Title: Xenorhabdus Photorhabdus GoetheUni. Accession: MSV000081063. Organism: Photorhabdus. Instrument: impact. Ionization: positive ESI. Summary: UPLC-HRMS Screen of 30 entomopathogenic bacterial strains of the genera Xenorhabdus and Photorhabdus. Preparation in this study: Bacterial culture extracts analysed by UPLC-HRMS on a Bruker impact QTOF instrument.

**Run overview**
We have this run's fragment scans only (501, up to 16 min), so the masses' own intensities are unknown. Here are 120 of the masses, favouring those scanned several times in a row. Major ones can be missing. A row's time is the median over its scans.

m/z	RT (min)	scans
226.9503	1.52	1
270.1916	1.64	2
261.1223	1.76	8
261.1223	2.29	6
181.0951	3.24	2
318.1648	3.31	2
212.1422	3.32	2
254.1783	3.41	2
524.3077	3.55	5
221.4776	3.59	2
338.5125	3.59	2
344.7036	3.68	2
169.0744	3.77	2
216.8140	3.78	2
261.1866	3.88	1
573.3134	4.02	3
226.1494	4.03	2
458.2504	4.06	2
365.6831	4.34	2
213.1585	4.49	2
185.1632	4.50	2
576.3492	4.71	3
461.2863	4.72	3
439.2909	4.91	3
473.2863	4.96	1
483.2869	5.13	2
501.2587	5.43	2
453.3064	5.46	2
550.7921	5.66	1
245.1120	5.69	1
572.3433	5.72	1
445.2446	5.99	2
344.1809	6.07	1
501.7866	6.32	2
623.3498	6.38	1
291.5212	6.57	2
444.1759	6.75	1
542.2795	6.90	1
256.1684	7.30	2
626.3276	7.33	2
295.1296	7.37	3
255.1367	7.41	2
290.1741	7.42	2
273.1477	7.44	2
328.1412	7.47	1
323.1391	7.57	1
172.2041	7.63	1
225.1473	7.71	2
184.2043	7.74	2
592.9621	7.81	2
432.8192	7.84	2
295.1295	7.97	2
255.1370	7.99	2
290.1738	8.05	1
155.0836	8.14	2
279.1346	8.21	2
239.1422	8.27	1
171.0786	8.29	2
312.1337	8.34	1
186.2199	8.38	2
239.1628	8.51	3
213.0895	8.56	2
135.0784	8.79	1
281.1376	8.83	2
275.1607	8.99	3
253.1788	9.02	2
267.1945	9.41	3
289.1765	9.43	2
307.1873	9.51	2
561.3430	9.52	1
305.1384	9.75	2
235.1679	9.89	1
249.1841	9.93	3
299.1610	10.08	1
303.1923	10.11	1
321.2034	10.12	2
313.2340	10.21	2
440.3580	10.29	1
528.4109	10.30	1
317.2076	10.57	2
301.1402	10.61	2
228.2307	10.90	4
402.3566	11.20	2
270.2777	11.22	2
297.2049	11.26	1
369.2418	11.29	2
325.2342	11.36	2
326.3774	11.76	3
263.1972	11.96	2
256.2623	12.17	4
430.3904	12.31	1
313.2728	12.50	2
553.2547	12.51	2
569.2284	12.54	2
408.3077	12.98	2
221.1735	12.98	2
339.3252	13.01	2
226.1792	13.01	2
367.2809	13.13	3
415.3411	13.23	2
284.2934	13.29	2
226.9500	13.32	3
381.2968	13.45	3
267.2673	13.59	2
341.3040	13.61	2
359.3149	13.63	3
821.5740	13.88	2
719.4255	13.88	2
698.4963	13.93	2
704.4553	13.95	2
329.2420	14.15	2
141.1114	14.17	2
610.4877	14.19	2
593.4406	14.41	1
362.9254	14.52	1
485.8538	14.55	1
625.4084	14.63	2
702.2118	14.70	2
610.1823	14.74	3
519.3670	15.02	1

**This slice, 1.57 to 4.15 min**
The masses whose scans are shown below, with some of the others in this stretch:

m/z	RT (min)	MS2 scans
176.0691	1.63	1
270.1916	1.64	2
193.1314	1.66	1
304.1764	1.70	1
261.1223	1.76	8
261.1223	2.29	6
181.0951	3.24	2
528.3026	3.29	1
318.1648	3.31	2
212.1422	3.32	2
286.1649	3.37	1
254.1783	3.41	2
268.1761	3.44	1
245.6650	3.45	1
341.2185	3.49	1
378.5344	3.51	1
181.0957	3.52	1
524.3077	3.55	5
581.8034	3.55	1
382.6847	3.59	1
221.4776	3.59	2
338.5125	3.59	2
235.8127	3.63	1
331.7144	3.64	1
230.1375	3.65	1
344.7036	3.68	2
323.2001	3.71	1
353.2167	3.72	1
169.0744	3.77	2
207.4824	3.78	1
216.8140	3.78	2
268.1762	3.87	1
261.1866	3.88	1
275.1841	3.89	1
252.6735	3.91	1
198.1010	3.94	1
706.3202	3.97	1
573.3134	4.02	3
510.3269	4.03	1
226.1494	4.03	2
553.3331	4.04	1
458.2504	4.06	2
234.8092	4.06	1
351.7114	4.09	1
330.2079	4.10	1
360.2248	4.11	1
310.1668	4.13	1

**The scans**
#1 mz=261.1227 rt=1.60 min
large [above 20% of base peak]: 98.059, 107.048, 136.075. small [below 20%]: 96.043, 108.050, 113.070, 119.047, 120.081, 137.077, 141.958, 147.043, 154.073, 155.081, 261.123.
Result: C14H16N2O3, [M+H]+: cyclo(tyrosyl-prolyl) or an isomer (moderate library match). c1cc(CC2N=C(O)C3CCCN3C2=O)ccc1O.
Peaks: 261.123 C14H17N2O3+ precursor; 155.081 C7H11N2O2+; 147.043 C9H7O2+; 136.075 C8H10NO+; 119.047 C8H7O+; 113.070 C5H9N2O+; 107.048 C7H7O+; 98.059 C5H8NO+; 96.043 C5H6NO+

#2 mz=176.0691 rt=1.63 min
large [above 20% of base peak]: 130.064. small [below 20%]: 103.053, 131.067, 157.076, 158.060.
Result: Ion C10H10NO2+, likely [M+H]+ of C10H9NO2; structure open.
Peaks: 158.060 C10H8NO+; 130.064 C9H8N+; 103.053 C8H7+
Chance of each structure for C10H9NO2 [M+H]+: Indole-3-acetic acid, O=C(O)Cc1c[nH]c2ccccc12 0.32; Indole-2-acetic acid, O=C(O)Cc1cc2ccccc2[nH]1 0.12; something else 0.56

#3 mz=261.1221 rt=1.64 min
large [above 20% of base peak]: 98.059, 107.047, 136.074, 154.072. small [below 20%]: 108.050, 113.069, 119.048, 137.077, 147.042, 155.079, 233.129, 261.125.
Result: [M+H]+ of C14H16N2O3. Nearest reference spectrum cyclo(tyrosyl-prolyl), O=C1C(Cc2ccc(O)cc2)N=C(O)C2CCCN12; the fit is partial, so an isomer is as likely.
Peaks: 155.079 C7H11N2O2+; 147.042 C9H7O2+; 136.074 C8H10NO+; 119.048 C8H7O+; 113.069 C5H9N2O+; 107.047 C7H7O+; 98.059 C5H8NO+

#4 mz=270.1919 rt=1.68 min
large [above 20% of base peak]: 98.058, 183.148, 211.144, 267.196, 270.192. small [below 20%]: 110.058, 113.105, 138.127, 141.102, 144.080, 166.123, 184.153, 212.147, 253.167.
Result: Ion C12H24N5O2+, likely [M+H]+ of C12H23N5O2; structure open. Class: Carboxylic acids and derivatives.
Peaks: 270.192 C12H24N5O2+ precursor; 211.144 C11H19N2O2+; 183.148 C10H19N2O+; 166.123 C10H16NO+; 144.080 C10H10N+; 141.102 C7H13N2O+; 138.127 C9H16N+; 113.105 C6H13N2+; 110.058 C6H8NO+; 98.058 C5H8NO+
Chance of each structure for C12H23N5O2 [M+H]+: cyclo(L-Leu-Arg), CC(C)CC1NC(=O)C(CCCNC(=N)N)NC1=O 0.49; CCC(C)C1NC(=O)C(CCCNC(=N)N)NC1=O (in silico) 0.07; something else 0.44

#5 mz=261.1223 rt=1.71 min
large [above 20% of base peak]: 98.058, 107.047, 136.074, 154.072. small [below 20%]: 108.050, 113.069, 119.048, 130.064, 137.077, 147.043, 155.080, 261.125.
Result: cyclo(tyrosyl-prolyl), C14H16N2O3, [M+H]+, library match (level 2). SMILES N1=C(O)C2CCCN2C(=O)C1Cc1ccc(O)cc1 Stereochemistry is not determined.
Peaks: 155.080 C7H11N2O2+ (piece *C1N=C(O)C2CCCN2C1=O); 147.043 C9H7O2+; 136.074 C8H10NO+ tyrosine immonium; 119.048 C8H7O+; 113.069 C5H9N2O+; 107.047 C7H7O+ hydroxybenzyl; 98.058 C5H8NO+

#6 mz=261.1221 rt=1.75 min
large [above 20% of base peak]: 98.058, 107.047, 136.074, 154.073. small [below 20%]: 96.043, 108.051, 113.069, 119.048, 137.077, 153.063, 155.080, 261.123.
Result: Level 2: cyclo(tyrosyl-prolyl) | C14H16N2O3 | [M+H]+ | c1(CC2N=C(O)C3CCCN3C2=O)ccc(O)cc1.
Peaks: 261.123 C14H17N2O3+ precursor; 155.080 C7H11N2O2+ (piece *C1N=C(O)C2CCCN2C1=O); 153.063 C7H9N2O2+ (piece *C1N=C(O)C2CCCN2C1=O); 136.074 C8H10NO+ tyrosine immonium; 119.048 C8H7O+; 113.069 C5H9N2O+; 107.047 C7H7O+ hydroxybenzyl; 98.058 C5H8NO+; 96.043 C5H6NO+

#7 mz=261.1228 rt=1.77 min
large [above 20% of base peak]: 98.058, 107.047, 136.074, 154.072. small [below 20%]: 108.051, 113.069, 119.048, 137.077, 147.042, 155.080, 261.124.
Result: C14H16N2O3, seen as [M+H]+. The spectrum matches cyclo(tyrosyl-prolyl), O=C1C(Cc2ccc(O)cc2)N=C(O)C2CCCN12 (MSI level 2).
Peaks: 261.124 C14H17N2O3+ precursor; 155.080 C7H11N2O2+ (piece *C1N=C(O)C2CCCN2C1=O); 147.042 C9H7O2+; 136.074 C8H10NO+ tyrosine immonium; 119.048 C8H7O+; 113.069 C5H9N2O+; 107.047 C7H7O+ hydroxybenzyl; 98.058 C5H8NO+

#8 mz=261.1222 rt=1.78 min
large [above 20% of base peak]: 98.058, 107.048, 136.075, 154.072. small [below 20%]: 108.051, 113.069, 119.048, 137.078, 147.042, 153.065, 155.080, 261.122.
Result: Level 2: cyclo(tyrosyl-prolyl) | C14H16N2O3 | [M+H]+ | O=C1C(Cc2ccc(O)cc2)N=C(O)C2CCCN12. Compound class: Organic acids and derivatives > Carboxylic acids and derivatives.
Peaks: 261.122 C14H17N2O3+ precursor; 155.080 C7H11N2O2+ (piece *C1N=C(O)C2CCCN2C1=O); 153.065 C7H9N2O2+ (piece *C1N=C(O)C2CCCN2C1=O); 147.042 C9H7O2+; 136.075 C8H10NO+ tyrosine immonium; 119.048 C8H7O+; 113.069 C5H9N2O+; 107.048 C7H7O+ hydroxybenzyl; 98.058 C5H8NO+

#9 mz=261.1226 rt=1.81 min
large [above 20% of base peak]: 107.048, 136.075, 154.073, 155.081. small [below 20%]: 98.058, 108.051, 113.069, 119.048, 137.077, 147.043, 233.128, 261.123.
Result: Level 2: cyclo(tyrosyl-prolyl) | C14H16N2O3 | [M+H]+ | C1CC2C(O)=NC(Cc3ccc(O)cc3)C(=O)N2C1.
Peaks: 261.123 C14H17N2O3+ precursor; 233.128 C13H17N2O2+; 155.081 C7H11N2O2+ (piece *C1N=C(O)C2CCCN2C1=O); 147.043 C9H7O2+; 136.075 C8H10NO+ tyrosine immonium; 119.048 C8H7O+; 113.069 C5H9N2O+; 107.048 C7H7O+ hydroxybenzyl; 98.058 C5H8NO+

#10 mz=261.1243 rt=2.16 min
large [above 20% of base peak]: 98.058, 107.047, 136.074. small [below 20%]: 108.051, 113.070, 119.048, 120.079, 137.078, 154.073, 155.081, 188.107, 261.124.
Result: cyclo(tyrosyl-prolyl), C14H16N2O3, [M+H]+, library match (level 2). SMILES O=C1C(Cc2ccc(O)cc2)N=C(O)C2CCCN12.
Peaks: 261.124 C14H17N2O3+ precursor; 188.107 C12H14NO+; 155.081 C7H11N2O2+ (piece *C1N=C(O)C2CCCN2C1=O); 136.074 C8H10NO+ tyrosine immonium; 119.048 C8H7O+; 113.070 C5H9N2O+; 107.047 C7H7O+ hydroxybenzyl; 98.058 C5H8NO+

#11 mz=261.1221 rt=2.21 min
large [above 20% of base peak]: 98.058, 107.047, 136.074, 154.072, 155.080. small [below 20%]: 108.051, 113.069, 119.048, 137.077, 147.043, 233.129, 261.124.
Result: [M+H]+, C14H16N2O3, O=C1C(Cc2ccc(O)cc2)N=C(O)C2CCCN12, cyclo(tyrosyl-prolyl) [level 2].
Peaks: 261.124 C14H17N2O3+ precursor; 233.129 C13H17N2O2+; 155.080 C7H11N2O2+ (piece *C1N=C(O)C2CCCN2C1=O); 147.043 C9H7O2+; 136.074 C8H10NO+ tyrosine immonium; 119.048 C8H7O+; 113.069 C5H9N2O+; 107.047 C7H7O+ hydroxybenzyl; 98.058 C5H8NO+

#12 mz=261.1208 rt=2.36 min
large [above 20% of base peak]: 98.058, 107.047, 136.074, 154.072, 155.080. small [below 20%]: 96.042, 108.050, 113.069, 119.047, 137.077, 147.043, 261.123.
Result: C14H16N2O3, seen as [M+H]+. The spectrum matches cyclo(tyrosyl-prolyl), O=C1C(Cc2ccc(O)cc2)N=C(O)C2CCCN12 (MSI level 2). Class: Organic acids and derivatives / Carboxylic acids and derivatives.
Peaks: 261.123 C14H17N2O3+ precursor; 155.080 C7H11N2O2+ (piece *C1N=C(O)C2CCCN2C1=O); 147.043 C9H7O2+; 136.074 C8H10NO+ tyrosine immonium; 119.047 C8H7O+; 113.069 C5H9N2O+; 107.047 C7H7O+ hydroxybenzyl; 98.058 C5H8NO+

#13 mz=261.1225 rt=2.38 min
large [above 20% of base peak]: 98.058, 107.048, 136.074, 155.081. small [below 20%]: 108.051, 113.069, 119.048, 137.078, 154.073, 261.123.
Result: Putatively cyclo(tyrosyl-prolyl) (C14H16N2O3, [M+H]+): N12CCCC1C(O)=NC(Cc1ccc(O)cc1)C2=O.
Peaks: 261.123 C14H17N2O3+ precursor; 155.081 C7H11N2O2+ (piece *C1N=C(O)C2CCCN2C1=O); 136.074 C8H10NO+ tyrosine immonium; 119.048 C8H7O+; 113.069 C5H9N2O+; 107.048 C7H7O+ hydroxybenzyl; 98.058 C5H8NO+

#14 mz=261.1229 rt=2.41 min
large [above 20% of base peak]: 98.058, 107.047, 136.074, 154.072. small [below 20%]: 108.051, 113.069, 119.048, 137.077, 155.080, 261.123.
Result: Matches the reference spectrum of cyclo(tyrosyl-prolyl). Formula C14H16N2O3, ion [M+H]+, structure O=C1C(Cc2ccc(O)cc2)N=C(O)C2CCCN12.
Peaks: 261.123 C14H17N2O3+ precursor; 155.080 C7H11N2O2+ (piece *C1N=C(O)C2CCCN2C1=O); 136.074 C8H10NO+ tyrosine immonium; 119.048 C8H7O+; 113.069 C5H9N2O+; 107.047 C7H7O+ hydroxybenzyl; 98.058 C5H8NO+

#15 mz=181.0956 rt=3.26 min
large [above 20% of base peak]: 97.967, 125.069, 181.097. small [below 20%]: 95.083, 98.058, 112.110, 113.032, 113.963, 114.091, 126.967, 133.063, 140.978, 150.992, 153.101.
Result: Ion formula probably C9H13N2O2+. A better scan would help confirm this.
Peaks: 181.097 C9H13N2O2+ precursor; 153.101 C8H13N2O+; 125.069 C6H9N2O+; 114.091 C6H12NO+; 113.032 C4H5N2O2+; 98.058 C5H8NO+; 95.083 C7H11+

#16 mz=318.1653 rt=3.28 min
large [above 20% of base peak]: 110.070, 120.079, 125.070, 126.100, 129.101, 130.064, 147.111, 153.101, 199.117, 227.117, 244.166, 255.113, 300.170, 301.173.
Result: Losses from the precursor: C2H2O3 to 244.166.

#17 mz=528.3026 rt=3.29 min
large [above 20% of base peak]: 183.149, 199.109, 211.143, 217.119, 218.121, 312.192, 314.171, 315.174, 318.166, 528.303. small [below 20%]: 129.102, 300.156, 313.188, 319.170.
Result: Ion C24H42N5O8+, likely [M+H]+ of C24H41N5O8; structure open. Class: Polypeptides.
Peaks: 528.303 C24H42N5O8+ precursor; 315.174 C11H27N2O8+; 314.171 C14H24N3O5+; 312.192 C15H26N3O4+; 211.143 C11H19N2O2+; 199.109 C14H15O+; 183.149 C10H19N2O+; 129.102 C6H13N2O+
Chance of each structure for C24H41N5O8 [M+H]+: CC(C)CC(NC(=O)C1CCCN1)C(=O)NC(C(=O)N1CCCC1C(=O)NC(C(=O)O)C(C)O)C(C)O (in silico) 0.13; CCC(C)C(NC(=O)C1CCCN1)C(=O)NC(C(=O)N1CCCC1C(=O)NC(C(=O)O)C(C)O)C(C)O (in silico) 0.05; something else 0.82

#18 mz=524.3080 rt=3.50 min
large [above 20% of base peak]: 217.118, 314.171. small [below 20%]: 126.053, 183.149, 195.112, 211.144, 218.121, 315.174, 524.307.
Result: Ion C25H42N5O7+, likely [M+H]+ of C25H41N5O7; structure open.
Peaks: 524.307 C25H42N5O7+ precursor; 195.112 C10H15N2O2+; 183.149 C10H19N2O+; 126.053 C6H8NO2+
Chance of each structure for C25H41N5O7 [M+H]+: CCC(C)C(NC(=O)C1CCCN1)C(=O)N1CCCC1C(=O)N1CCCC1C(=O)NC(C(=O)O)C(C)O (in silico) 0.16; CC(C)CC(NC(=O)C1CCCN1)C(=O)N1CCCC1C(=O)N1CCCC1C(=O)NC(C(=O)O)C(C)O (in silico) 0.08; something else 0.76

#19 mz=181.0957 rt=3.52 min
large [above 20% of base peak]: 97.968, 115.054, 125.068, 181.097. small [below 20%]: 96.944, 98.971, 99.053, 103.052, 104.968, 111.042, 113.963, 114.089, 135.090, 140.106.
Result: Ion formula probably C9H13N2O2+. A better scan would help confirm this.
Peaks: 181.097 C9H13N2O2+ precursor; 135.090 C8H11N2+; 125.068 C6H9N2O+; 114.089 C6H12NO+; 111.042 C6H7O2+; 103.052 C8H7+; 99.053 C4H7N2O+

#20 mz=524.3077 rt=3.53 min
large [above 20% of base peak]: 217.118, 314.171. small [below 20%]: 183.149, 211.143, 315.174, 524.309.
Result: Ion C25H42N5O7+, likely [M+H]+ of C25H41N5O7; structure open. Class: Polypeptides.
Peaks: 524.309 C25H42N5O7+ precursor; 211.143 C11H19N2O2+; 183.149 C10H19N2O+
Chance of each structure for C25H41N5O7 [M+H]+: CCC(C)C(NC(=O)C1CCCN1)C(=O)N1CCCC1C(=O)N1CCCC1C(=O)NC(C(=O)O)C(C)O (in silico) 0.16; CC(C)CC(NC(=O)C1CCCN1)C(=O)N1CCCC1C(=O)N1CCCC1C(=O)NC(C(=O)O)C(C)O (in silico) 0.08; something else 0.76

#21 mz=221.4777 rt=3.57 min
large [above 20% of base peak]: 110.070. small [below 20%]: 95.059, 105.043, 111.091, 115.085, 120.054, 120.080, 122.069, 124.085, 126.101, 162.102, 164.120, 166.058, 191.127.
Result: Unknown.

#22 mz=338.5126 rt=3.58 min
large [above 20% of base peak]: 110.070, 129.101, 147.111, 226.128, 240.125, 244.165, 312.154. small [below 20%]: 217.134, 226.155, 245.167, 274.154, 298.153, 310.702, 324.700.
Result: No confident match or formula.

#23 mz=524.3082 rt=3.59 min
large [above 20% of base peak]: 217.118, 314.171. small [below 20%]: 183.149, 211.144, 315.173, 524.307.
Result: Ion C25H42N5O7+, likely [M+H]+ of C25H41N5O7; structure open.
Peaks: 524.307 C25H42N5O7+ precursor; 183.149 C10H19N2O+
Chance of each structure for C25H41N5O7 [M+H]+: CCC(C)C(NC(=O)C1CCCN1)C(=O)N1CCCC1C(=O)N1CCCC1C(=O)NC(C(=O)O)C(C)O (in silico) 0.16; CC(C)CC(NC(=O)C1CCCN1)C(=O)N1CCCC1C(=O)N1CCCC1C(=O)NC(C(=O)O)C(C)O (in silico) 0.08; something else 0.76

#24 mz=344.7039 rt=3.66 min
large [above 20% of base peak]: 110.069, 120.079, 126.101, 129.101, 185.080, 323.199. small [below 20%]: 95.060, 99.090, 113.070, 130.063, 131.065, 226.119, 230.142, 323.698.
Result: By mass alone: 99.090 C5H11N2+.

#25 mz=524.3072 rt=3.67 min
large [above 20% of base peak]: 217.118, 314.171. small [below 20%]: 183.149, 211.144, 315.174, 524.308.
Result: Ion C25H42N5O7+, likely [M+H]+ of C25H41N5O7; structure open. Class: Polypeptides.
Peaks: 524.308 C25H42N5O7+ precursor; 183.149 C10H19N2O+
Chance of each structure for C25H41N5O7 [M+H]+: CCC(C)C(NC(=O)C1CCCN1)C(=O)N1CCCC1C(=O)N1CCCC1C(=O)NC(C(=O)O)C(C)O (in silico) 0.16; CC(C)CC(NC(=O)C1CCCN1)C(=O)N1CCCC1C(=O)N1CCCC1C(=O)NC(C(=O)O)C(C)O (in silico) 0.08; something else 0.76

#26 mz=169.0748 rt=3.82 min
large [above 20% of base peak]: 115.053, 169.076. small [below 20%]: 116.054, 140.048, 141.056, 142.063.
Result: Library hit: Norharman; C11H8N2; [M+H]+; c1ccc2c(c1)[nH]c1cnccc12. The isomer Carboline (c1ccc2c(c1)[nH]c1ncccc12) fits about as well. Belongs to Indoles and derivatives.
Peaks: 169.076 C11H9N2+ precursor; 142.063 C10H8N+; 140.048 C10H6N+; 115.053 C9H7+

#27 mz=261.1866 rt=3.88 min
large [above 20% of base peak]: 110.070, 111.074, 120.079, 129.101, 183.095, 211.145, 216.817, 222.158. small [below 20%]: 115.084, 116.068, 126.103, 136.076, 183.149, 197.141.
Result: By mass alone: 116.068 C5H10NO2+.

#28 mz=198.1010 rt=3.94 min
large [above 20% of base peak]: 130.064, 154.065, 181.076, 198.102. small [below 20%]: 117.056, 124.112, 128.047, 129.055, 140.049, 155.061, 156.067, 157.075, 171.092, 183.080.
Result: Ion C12H12N3+, likely [M+H]+ of C12H11N3; structure open.
Peaks: 198.102 C12H12N3+ precursor; 181.076 C12H9N2+; 171.092 C11H11N2+; 157.075 C10H9N2+; 154.065 C11H8N+; 140.049 C10H6N+; 130.064 C9H8N+; 128.047 C9H6N+

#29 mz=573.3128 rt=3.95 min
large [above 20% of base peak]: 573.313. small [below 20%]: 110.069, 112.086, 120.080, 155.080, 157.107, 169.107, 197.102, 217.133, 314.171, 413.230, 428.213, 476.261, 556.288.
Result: Ion C27H41N8O6+, likely [M+H]+ of C27H40N8O6; structure open. Class: Polypeptides.
Peaks: 573.313 C27H41N8O6+ precursor; 556.288 C27H38N7O6+; 476.261 C22H34N7O5+; 217.133 C13H17N2O+; 169.107 C7H13N4O+; 157.107 C6H13N4O+; 155.080 C7H11N2O2+; 120.080 C8H10N+; 112.086 C5H10N3+; 110.069 C5H8N3+
Chance of each structure for C27H40N8O6 [M+H]+: NC(N)=NCCCC(N)C(=O)NCC(=O)N1CCCC1C(=O)NC(Cc1ccccc1)C(=O)N1CCCC1C(=O)O 0.10; something else 0.90

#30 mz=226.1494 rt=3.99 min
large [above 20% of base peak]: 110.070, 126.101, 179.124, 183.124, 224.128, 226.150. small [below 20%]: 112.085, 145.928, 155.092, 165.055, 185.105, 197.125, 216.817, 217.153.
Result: No confident match or formula.

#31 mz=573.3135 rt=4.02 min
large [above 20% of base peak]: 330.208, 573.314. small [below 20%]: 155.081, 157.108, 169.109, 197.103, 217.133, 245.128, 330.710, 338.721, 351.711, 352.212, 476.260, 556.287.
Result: Ion C27H41N8O6+, likely [M+H]+ of C27H40N8O6; structure open. Class: Polypeptides. A better scan would help confirm this.
Peaks: 573.314 C27H41N8O6+ precursor; 556.287 C27H38N7O6+; 476.260 C22H34N7O5+; 217.133 C13H17N2O+; 157.108 C6H13N4O+; 155.081 C7H11N2O2+

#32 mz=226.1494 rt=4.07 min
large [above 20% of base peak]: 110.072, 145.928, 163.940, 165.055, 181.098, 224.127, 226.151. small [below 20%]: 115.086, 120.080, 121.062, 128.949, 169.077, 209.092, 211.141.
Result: Unknown.

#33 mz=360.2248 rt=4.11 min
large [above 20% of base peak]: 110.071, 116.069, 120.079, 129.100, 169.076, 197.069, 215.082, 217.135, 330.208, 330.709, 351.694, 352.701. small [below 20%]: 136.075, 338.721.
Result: By mass alone: 116.069 C5H10NO2+.

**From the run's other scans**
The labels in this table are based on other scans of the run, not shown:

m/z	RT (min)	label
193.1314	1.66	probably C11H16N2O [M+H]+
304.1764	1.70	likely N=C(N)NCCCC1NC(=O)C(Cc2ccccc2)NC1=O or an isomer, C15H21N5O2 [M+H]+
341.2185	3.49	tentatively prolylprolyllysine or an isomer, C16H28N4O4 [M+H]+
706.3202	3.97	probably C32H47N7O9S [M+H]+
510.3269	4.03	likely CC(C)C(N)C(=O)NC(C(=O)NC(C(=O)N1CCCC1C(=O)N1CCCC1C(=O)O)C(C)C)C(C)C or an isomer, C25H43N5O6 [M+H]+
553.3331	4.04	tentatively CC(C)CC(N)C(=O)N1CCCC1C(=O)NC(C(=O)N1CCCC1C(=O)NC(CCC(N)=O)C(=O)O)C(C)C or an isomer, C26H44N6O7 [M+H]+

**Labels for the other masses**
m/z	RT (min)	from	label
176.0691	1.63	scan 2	probably C10H9NO2 [M+H]+
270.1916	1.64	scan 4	probably C12H23N5O2 [M+H]+
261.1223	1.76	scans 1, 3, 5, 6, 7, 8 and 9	putatively cyclo(tyrosyl-prolyl), C14H16N2O3 [M+H]+
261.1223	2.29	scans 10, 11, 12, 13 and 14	putatively cyclo(tyrosyl-prolyl), C14H16N2O3 [M+H]+
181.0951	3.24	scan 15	tentatively C9H13N2O2+
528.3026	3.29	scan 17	probably C24H41N5O8 [M+H]+
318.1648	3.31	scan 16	unassigned
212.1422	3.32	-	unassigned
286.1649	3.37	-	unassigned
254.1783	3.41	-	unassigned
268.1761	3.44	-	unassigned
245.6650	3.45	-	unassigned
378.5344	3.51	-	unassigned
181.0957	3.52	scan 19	tentatively C9H13N2O2+
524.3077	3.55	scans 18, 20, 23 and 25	probably C25H41N5O7 [M+H]+
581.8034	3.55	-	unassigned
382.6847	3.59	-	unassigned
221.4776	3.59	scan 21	unassigned
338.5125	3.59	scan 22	unassigned
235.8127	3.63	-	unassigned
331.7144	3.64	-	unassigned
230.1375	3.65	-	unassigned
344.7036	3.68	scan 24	unassigned
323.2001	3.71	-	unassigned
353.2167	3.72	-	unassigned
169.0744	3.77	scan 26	putatively Norharman or an isomer, C11H8N2 [M+H]+
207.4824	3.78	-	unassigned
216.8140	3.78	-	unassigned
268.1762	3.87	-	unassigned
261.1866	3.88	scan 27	unassigned
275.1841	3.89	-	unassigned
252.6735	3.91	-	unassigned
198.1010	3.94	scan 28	probably C12H11N3 [M+H]+
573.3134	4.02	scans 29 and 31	probably C27H40N8O6 [M+H]+
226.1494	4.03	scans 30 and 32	unassigned
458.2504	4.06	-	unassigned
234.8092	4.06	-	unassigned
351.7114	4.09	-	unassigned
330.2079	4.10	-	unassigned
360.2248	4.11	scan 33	unassigned
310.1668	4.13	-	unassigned